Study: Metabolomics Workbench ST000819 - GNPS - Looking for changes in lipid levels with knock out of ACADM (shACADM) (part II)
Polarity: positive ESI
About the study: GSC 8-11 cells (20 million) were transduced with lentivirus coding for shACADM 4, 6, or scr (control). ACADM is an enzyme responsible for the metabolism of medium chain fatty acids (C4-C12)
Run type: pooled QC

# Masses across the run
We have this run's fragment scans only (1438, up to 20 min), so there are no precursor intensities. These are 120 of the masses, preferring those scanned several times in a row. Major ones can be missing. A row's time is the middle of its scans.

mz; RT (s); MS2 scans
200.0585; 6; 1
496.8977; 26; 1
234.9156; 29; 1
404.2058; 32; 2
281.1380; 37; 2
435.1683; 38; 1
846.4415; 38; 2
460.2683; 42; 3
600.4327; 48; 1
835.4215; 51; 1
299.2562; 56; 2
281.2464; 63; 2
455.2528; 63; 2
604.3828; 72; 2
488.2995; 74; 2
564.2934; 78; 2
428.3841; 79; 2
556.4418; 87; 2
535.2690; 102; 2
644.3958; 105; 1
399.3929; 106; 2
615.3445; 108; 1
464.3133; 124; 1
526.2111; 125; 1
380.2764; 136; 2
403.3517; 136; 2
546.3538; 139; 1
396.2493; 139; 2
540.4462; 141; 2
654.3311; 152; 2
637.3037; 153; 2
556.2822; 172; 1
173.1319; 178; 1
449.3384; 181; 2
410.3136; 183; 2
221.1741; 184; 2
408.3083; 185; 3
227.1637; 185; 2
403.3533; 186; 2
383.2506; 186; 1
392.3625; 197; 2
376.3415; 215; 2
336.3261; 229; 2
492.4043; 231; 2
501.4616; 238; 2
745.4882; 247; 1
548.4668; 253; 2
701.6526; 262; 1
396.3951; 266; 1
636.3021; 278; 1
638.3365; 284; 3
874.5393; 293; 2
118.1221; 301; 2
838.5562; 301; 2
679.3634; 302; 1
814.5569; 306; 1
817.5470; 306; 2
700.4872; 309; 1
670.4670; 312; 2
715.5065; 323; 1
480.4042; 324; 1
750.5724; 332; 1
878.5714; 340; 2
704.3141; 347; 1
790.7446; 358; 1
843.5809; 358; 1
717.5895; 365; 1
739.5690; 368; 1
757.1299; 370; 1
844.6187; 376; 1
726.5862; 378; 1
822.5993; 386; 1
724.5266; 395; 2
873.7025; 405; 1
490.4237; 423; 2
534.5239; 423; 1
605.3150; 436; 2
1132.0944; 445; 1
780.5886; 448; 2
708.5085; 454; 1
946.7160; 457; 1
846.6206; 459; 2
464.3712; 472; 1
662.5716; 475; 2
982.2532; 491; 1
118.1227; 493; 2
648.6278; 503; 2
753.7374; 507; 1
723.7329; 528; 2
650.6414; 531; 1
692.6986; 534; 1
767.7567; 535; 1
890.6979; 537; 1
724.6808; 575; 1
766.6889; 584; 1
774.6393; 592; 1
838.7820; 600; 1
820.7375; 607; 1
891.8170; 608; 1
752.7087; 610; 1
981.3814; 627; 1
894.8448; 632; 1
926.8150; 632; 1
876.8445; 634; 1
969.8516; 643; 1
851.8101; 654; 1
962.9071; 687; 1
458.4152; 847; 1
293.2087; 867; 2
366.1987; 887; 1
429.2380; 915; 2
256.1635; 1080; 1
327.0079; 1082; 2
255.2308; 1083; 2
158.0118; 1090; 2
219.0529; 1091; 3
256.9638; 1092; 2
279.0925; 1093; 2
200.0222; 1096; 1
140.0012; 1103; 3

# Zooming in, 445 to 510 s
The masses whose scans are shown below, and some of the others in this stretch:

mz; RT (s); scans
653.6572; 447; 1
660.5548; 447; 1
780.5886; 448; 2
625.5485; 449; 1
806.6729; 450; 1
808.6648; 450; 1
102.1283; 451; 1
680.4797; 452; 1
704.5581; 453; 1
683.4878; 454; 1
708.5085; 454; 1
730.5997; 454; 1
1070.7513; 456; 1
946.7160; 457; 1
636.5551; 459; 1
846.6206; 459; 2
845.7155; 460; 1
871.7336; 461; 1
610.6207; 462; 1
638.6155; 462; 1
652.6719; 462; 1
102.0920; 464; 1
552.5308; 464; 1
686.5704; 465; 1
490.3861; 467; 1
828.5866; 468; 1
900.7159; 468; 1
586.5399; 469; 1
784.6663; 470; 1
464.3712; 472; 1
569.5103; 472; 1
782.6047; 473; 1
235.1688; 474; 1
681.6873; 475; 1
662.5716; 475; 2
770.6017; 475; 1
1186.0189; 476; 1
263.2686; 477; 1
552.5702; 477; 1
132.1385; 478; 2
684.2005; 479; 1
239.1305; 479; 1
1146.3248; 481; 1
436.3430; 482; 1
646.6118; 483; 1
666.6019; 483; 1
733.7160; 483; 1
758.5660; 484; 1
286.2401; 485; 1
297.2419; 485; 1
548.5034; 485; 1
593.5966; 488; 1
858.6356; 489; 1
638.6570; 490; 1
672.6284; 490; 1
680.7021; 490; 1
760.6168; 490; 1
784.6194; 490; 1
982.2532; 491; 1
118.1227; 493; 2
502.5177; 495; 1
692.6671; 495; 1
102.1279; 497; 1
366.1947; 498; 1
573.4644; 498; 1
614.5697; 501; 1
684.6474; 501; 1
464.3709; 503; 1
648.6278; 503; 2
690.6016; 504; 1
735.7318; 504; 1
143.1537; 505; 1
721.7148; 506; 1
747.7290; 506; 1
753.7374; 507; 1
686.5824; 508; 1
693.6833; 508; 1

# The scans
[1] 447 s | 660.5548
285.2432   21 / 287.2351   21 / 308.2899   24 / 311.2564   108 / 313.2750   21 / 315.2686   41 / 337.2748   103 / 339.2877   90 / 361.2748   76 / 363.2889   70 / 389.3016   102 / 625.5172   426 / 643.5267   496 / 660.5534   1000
C41H74NO5+; most likely C41H70O5 as [M+NH4]+. No structure assigned. Estimated probability 0.98. Likely class: Glycerolipids.
Assigned peaks:
  660.5534 = C41H74NO5+ precursor
  643.5267 = C41H71O5+ (NH3 lost)
  625.5172 = C41H69O4+ (H2O + NH3 lost)
  363.2889 = C23H39O3+
  361.2748 = C23H37O3+
  339.2877 = C21H39O3+
  337.2748 = C21H37O3+
  315.2686 = C22H35O+
  313.2750 = C19H37O3+
  311.2564 = C19H35O3+
  285.2432 = C17H33O3+

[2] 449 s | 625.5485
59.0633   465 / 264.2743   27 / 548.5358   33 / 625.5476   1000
Best ion formula, uncertain: C37H73N2O5+. This ion alone may not settle the call.

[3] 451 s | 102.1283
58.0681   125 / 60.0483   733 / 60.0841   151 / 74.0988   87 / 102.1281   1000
Best ion formula, uncertain: C6H16N+.

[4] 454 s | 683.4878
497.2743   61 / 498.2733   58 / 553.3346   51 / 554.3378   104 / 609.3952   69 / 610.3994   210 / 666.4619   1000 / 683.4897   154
Mass differences fit NH3 to 666.4619. Candidate ion formulas, none certain: C43H63N4O3+ 0.33. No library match.

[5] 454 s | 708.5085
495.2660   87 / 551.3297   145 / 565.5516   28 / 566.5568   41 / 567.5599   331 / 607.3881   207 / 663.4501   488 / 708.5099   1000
Mass differences fit C2H7N to 663.4501. Candidate ion formulas, none certain: C37H76NO7P2+ 0.42. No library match.

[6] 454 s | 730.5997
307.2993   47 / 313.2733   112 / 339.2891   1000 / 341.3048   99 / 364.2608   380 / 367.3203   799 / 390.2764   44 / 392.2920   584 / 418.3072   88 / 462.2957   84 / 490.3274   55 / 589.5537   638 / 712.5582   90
Candidate ion formulas, none certain: C45H80NO6+ 0.19. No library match.

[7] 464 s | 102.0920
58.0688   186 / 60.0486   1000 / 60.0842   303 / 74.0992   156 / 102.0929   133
Best ion formula, uncertain: C5H12NO+.

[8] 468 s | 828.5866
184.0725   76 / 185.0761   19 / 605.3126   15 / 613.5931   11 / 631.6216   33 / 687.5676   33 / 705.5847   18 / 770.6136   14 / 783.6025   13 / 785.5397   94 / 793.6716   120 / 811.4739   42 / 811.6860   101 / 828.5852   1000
Best ion formula, uncertain: C47H84NNaO7P+. This ion alone may not settle the call.

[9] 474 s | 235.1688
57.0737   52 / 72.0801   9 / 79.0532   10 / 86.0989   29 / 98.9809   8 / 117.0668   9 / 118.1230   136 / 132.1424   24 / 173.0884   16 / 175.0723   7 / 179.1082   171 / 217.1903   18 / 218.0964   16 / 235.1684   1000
Ion formula C15H23O2+; adduct and structure open. A better scan would help confirm this.

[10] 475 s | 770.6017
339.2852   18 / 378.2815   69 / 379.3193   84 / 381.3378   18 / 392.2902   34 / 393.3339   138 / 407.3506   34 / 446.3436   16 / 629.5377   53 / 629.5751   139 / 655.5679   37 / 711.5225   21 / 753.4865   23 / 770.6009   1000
Ion formula C44H85NO7P+; adduct and structure open. Estimated probability 0.90. Likely class: Glycerophospholipids. A better scan would help confirm this.
Assigned peaks:
  770.6009 = C44H85NO7P+ precursor
  655.5679 = C43H75O4+
  407.3506 = C26H47O3+
  392.2902 = C24H40O4+•
  381.3378 = C24H45O3+
  379.3193 = C24H43O3+
  378.2815 = C26H36NO+

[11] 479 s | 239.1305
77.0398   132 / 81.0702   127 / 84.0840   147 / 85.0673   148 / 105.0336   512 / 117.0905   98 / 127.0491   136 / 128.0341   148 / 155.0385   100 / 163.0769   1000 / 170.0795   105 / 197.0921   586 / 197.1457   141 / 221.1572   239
By mass alone: 81.0702 C6H9+. No formula scored well. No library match.

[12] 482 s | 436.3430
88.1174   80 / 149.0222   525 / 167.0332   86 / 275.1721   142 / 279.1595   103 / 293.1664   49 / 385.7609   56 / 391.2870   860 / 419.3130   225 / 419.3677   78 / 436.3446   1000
Best ion formula, uncertain: C26H46NO4+. A better scan would help confirm this.

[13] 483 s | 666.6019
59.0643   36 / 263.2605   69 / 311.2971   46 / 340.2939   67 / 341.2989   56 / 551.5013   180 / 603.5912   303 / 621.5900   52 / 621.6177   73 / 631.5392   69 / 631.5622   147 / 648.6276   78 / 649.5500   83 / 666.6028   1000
Best ion formula, uncertain: C41H80NO5+.

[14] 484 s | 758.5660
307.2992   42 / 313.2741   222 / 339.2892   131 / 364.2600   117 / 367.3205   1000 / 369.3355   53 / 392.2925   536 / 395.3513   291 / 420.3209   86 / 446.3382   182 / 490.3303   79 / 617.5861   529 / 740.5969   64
Candidate ion formulas, none certain: C42H81NO8P+ 0.68. If right, neutral C42H80NO8P, [M+H]+. If C42H81NO8P+: assigned ions: 617.5861 C41H77O3+, 490.3303 C25H49NO6P+, 446.3382 C24H49NO4P+, 395.3513 C25H47O3+, 392.2925 C20H43NO4P+, 369.3355 C23H45O3+, 367.3205 C23H43O3+, 364.2600 C18H39NO4P+, 339.2892 C21H39O3+, 313.2741 C19H37O3+, 307.2992 C21H39O+. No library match.

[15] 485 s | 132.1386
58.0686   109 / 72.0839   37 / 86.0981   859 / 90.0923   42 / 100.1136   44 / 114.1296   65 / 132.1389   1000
Ion formula C7H18NO+; adduct and structure open. A better scan would help confirm this.

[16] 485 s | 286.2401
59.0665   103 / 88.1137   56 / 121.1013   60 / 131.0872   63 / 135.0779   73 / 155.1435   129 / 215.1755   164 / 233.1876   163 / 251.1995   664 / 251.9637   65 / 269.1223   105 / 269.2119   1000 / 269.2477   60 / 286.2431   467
By mass alone: 155.1435 C10H19O+. No formula scored well. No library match.

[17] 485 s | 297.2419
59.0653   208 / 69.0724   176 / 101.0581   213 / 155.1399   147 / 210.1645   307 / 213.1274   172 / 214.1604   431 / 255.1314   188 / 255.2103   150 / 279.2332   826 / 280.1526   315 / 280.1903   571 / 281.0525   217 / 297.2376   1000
Mass differences fit H2O to 279.2332. No formula scored well. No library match.

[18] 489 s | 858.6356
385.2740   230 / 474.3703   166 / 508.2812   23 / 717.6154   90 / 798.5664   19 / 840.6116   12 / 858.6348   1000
A weak lead: PE O-46:8, C51H88NO7P, [M+H]+. Estimated probability 0.70.
Assigned peaks:
  858.6348 = C51H89NO7P+ precursor
  508.2812 = C27H43NO6P+
  474.3703 = C26H53NO4P+
  385.2740 = C25H37O3+

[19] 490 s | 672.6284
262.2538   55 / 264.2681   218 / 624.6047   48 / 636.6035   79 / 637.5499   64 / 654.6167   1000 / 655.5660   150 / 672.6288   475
C44H82NO3+; most likely C44H81NO3 as [M+H]+. No structure assigned. Estimated probability 0.95. Likely class: Sphingolipids.
Assigned peaks:
  672.6288 = C44H82NO3+ precursor
  654.6167 = C44H80NO2+ (H2O lost)
  624.6047 = C43H78NO+ (CH4O2 lost)
  264.2681 = C18H34N+
  262.2538 = C18H32N+

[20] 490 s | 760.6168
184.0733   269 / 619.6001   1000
Best ion formula, uncertain: C43H87NO7P+. Estimated probability 0.81. Likely class: Glycerophospholipids.
Assigned peaks:
  619.6001 = C41H79O3+
  184.0733 = C5H15NO4P+

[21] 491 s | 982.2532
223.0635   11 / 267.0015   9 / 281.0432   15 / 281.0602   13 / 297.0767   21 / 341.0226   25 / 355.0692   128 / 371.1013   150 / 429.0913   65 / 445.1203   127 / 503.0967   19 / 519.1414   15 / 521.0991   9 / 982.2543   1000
Likely siloxane background ion. Estimated probability 0.95.

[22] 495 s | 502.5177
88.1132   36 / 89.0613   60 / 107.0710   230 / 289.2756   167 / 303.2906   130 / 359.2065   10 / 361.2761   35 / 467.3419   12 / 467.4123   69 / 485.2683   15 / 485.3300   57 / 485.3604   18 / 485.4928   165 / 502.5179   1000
Mass differences fit NH3 to 485.4928. By mass alone: 107.0710 C4H11O3+. No formula scored well. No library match.

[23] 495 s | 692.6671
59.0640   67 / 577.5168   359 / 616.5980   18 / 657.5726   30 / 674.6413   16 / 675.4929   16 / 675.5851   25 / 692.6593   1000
Likely inorganic or metal-containing ion. Estimated probability 0.80.

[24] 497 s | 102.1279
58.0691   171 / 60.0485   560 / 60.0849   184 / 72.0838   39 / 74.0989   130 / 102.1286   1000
Best ion formula, uncertain: C6H16N+. Much of the strong signal is not assigned to this ion.

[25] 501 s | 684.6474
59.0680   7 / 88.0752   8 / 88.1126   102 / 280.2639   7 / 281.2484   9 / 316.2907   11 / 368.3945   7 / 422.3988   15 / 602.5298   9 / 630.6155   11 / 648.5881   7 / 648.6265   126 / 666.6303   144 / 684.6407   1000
Mass differences fit 2 H2O to 648.6265. By mass alone: 88.1126 C5H14N+, 88.0752 C4H10NO+. No formula scored well. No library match.

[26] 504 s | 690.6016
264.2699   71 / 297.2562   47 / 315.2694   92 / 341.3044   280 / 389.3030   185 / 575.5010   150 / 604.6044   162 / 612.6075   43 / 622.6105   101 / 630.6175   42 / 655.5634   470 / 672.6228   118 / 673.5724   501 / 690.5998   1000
Ion formula C43H80NO5+; adduct and structure open. Estimated probability 1.00. Likely class: Glycerolipids.
Assigned peaks:
  690.5998 = C43H80NO5+ precursor
  655.5634 = C43H75O4+ (H2O + NH3 lost)
  612.6075 = C42H78NO+ (CH2O4 lost)
  604.6044 = C40H78NO2+ (C3H2O3 lost)
  575.5010 = C37H67O4+
  389.3030 = C25H41O3+
  341.3044 = C21H41O3+
  315.2694 = C22H35O+
  297.2562 = C22H33+
  264.2699 = C18H34N+

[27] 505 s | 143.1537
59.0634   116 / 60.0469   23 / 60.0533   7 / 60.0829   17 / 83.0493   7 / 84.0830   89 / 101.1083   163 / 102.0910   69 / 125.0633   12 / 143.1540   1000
Best ion formula, uncertain: C8H19N2+. This spectrum alone may not be enough to confirm it.

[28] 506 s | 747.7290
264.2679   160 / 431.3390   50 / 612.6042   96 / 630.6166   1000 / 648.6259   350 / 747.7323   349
A weak lead: Cer 48:3;O2, C48H91NO3, [M+NH4]+. Estimated probability 0.64.
Assigned peaks:
  747.7323 = C48H95N2O3+ precursor
  648.6259 = C42H82NO3+ (C6H13N lost)
  630.6166 = C42H80NO2+
  264.2679 = C18H34N+

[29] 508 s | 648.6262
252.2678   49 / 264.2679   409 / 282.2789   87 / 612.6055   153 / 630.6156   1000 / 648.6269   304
The fragments point to ceramide: Cer 18:1;O2/24:1, C42H81NO3, [M+H]+. Double-bond positions are not determined.
Assigned peaks:
  648.6269 = C42H82NO3+ precursor
  630.6156 = C42H80NO2+ (H2O lost)
  612.6055 = C42H78NO+ (2 H2O lost)
  282.2789 = C18H36NO+
  264.2679 = C18H34N+
  252.2678 = C17H34N+

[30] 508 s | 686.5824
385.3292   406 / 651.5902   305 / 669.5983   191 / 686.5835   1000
Elutes with scan 29, and together they fit one molecule, C42H81NO3, as [M+H]+ there and [M+K]+ here. That would make the ion C42H81KNO3+.

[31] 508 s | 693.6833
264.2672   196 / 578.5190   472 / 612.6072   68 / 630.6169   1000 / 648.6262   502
Likely inorganic or metal-containing ion. Estimated probability 0.80.

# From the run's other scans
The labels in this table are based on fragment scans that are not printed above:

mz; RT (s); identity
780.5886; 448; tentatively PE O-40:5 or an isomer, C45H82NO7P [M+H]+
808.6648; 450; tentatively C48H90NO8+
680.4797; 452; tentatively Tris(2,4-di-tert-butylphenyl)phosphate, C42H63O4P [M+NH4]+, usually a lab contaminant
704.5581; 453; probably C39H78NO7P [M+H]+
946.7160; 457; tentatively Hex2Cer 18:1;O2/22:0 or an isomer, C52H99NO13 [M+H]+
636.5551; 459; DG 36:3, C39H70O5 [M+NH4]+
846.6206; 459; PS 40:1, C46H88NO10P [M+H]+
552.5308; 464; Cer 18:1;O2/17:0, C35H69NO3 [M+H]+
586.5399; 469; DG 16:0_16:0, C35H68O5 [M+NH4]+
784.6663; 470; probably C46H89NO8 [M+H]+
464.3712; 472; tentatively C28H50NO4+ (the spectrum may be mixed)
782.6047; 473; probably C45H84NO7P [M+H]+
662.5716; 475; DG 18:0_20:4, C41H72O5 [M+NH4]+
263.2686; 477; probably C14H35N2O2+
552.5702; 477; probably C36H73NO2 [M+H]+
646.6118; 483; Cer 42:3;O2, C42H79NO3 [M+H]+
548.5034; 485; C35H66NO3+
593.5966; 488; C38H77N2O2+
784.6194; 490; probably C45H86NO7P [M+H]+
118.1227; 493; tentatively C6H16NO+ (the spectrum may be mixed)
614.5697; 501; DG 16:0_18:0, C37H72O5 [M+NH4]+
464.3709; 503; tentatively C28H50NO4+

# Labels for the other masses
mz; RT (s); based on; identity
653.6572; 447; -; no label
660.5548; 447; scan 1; probably C41H70O5 [M+NH4]+
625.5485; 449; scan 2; tentatively C37H73N2O5+
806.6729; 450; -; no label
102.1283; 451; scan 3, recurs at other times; tentatively C6H16N+ (perhaps background, or a peak's tail)
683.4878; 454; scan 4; no label
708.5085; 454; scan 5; no label
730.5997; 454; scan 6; no label
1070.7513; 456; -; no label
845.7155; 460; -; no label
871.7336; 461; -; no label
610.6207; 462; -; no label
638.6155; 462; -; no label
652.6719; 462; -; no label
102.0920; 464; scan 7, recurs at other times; tentatively C5H12NO+ (perhaps background, or a peak's tail)
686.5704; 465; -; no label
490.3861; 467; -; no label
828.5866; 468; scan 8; tentatively C47H84NNaO7P+
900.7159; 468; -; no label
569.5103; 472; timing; probably [M+H]+ of the molecule that gives 586.5399 (DG 16:0_16:0)
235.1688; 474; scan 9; probably C15H23O2+
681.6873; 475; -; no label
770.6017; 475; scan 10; probably C44H85NO7P+
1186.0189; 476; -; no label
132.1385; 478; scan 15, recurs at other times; probably C7H18NO+ (perhaps background, or a peak's tail)
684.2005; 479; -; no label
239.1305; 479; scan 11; no label
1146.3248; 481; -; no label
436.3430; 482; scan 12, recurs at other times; tentatively C26H46NO4+ (perhaps background, or a peak's tail)
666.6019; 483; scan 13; tentatively C41H80NO5+
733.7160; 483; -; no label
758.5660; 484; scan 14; no label
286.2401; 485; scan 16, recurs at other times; no label (perhaps background, or a peak's tail)
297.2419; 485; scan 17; no label
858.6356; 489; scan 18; tentatively PE O-46:8, C51H88NO7P [M+H]+
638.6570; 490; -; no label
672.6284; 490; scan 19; probably C44H81NO3 [M+H]+
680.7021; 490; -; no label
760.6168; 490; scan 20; tentatively C43H87NO7P+
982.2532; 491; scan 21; probably a siloxane background ion
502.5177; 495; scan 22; no label
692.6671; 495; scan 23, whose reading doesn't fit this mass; no label
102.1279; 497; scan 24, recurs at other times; tentatively C6H16N+ (the spectrum may be mixed) (perhaps background, or a peak's tail)
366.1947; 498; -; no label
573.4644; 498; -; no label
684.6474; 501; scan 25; no label
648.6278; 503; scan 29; Cer 18:1;O2/24:1, C42H81NO3 [M+H]+
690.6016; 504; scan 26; C43H80NO5+
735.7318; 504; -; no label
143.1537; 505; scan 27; tentatively C8H19N2+
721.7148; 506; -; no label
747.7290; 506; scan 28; tentatively Cer 48:3;O2, C48H91NO3 [M+NH4]+
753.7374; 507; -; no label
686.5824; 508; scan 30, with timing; probably [M+K]+ of the molecule that gives 648.6278 (Cer 18:1;O2/24:1)
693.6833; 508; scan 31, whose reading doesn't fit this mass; no label

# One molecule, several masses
- At 469 s, 2 masses probably come from one molecule, DG 16:0_16:0 (C35H68O5): 586.5399 [M+NH4]+ and 569.5103 [M+H]+.
- At 503 s, 2 masses probably come from one molecule, Cer 18:1;O2/24:1 (C42H81NO3): 648.6278 [M+H]+ and 686.5824 [M+K]+.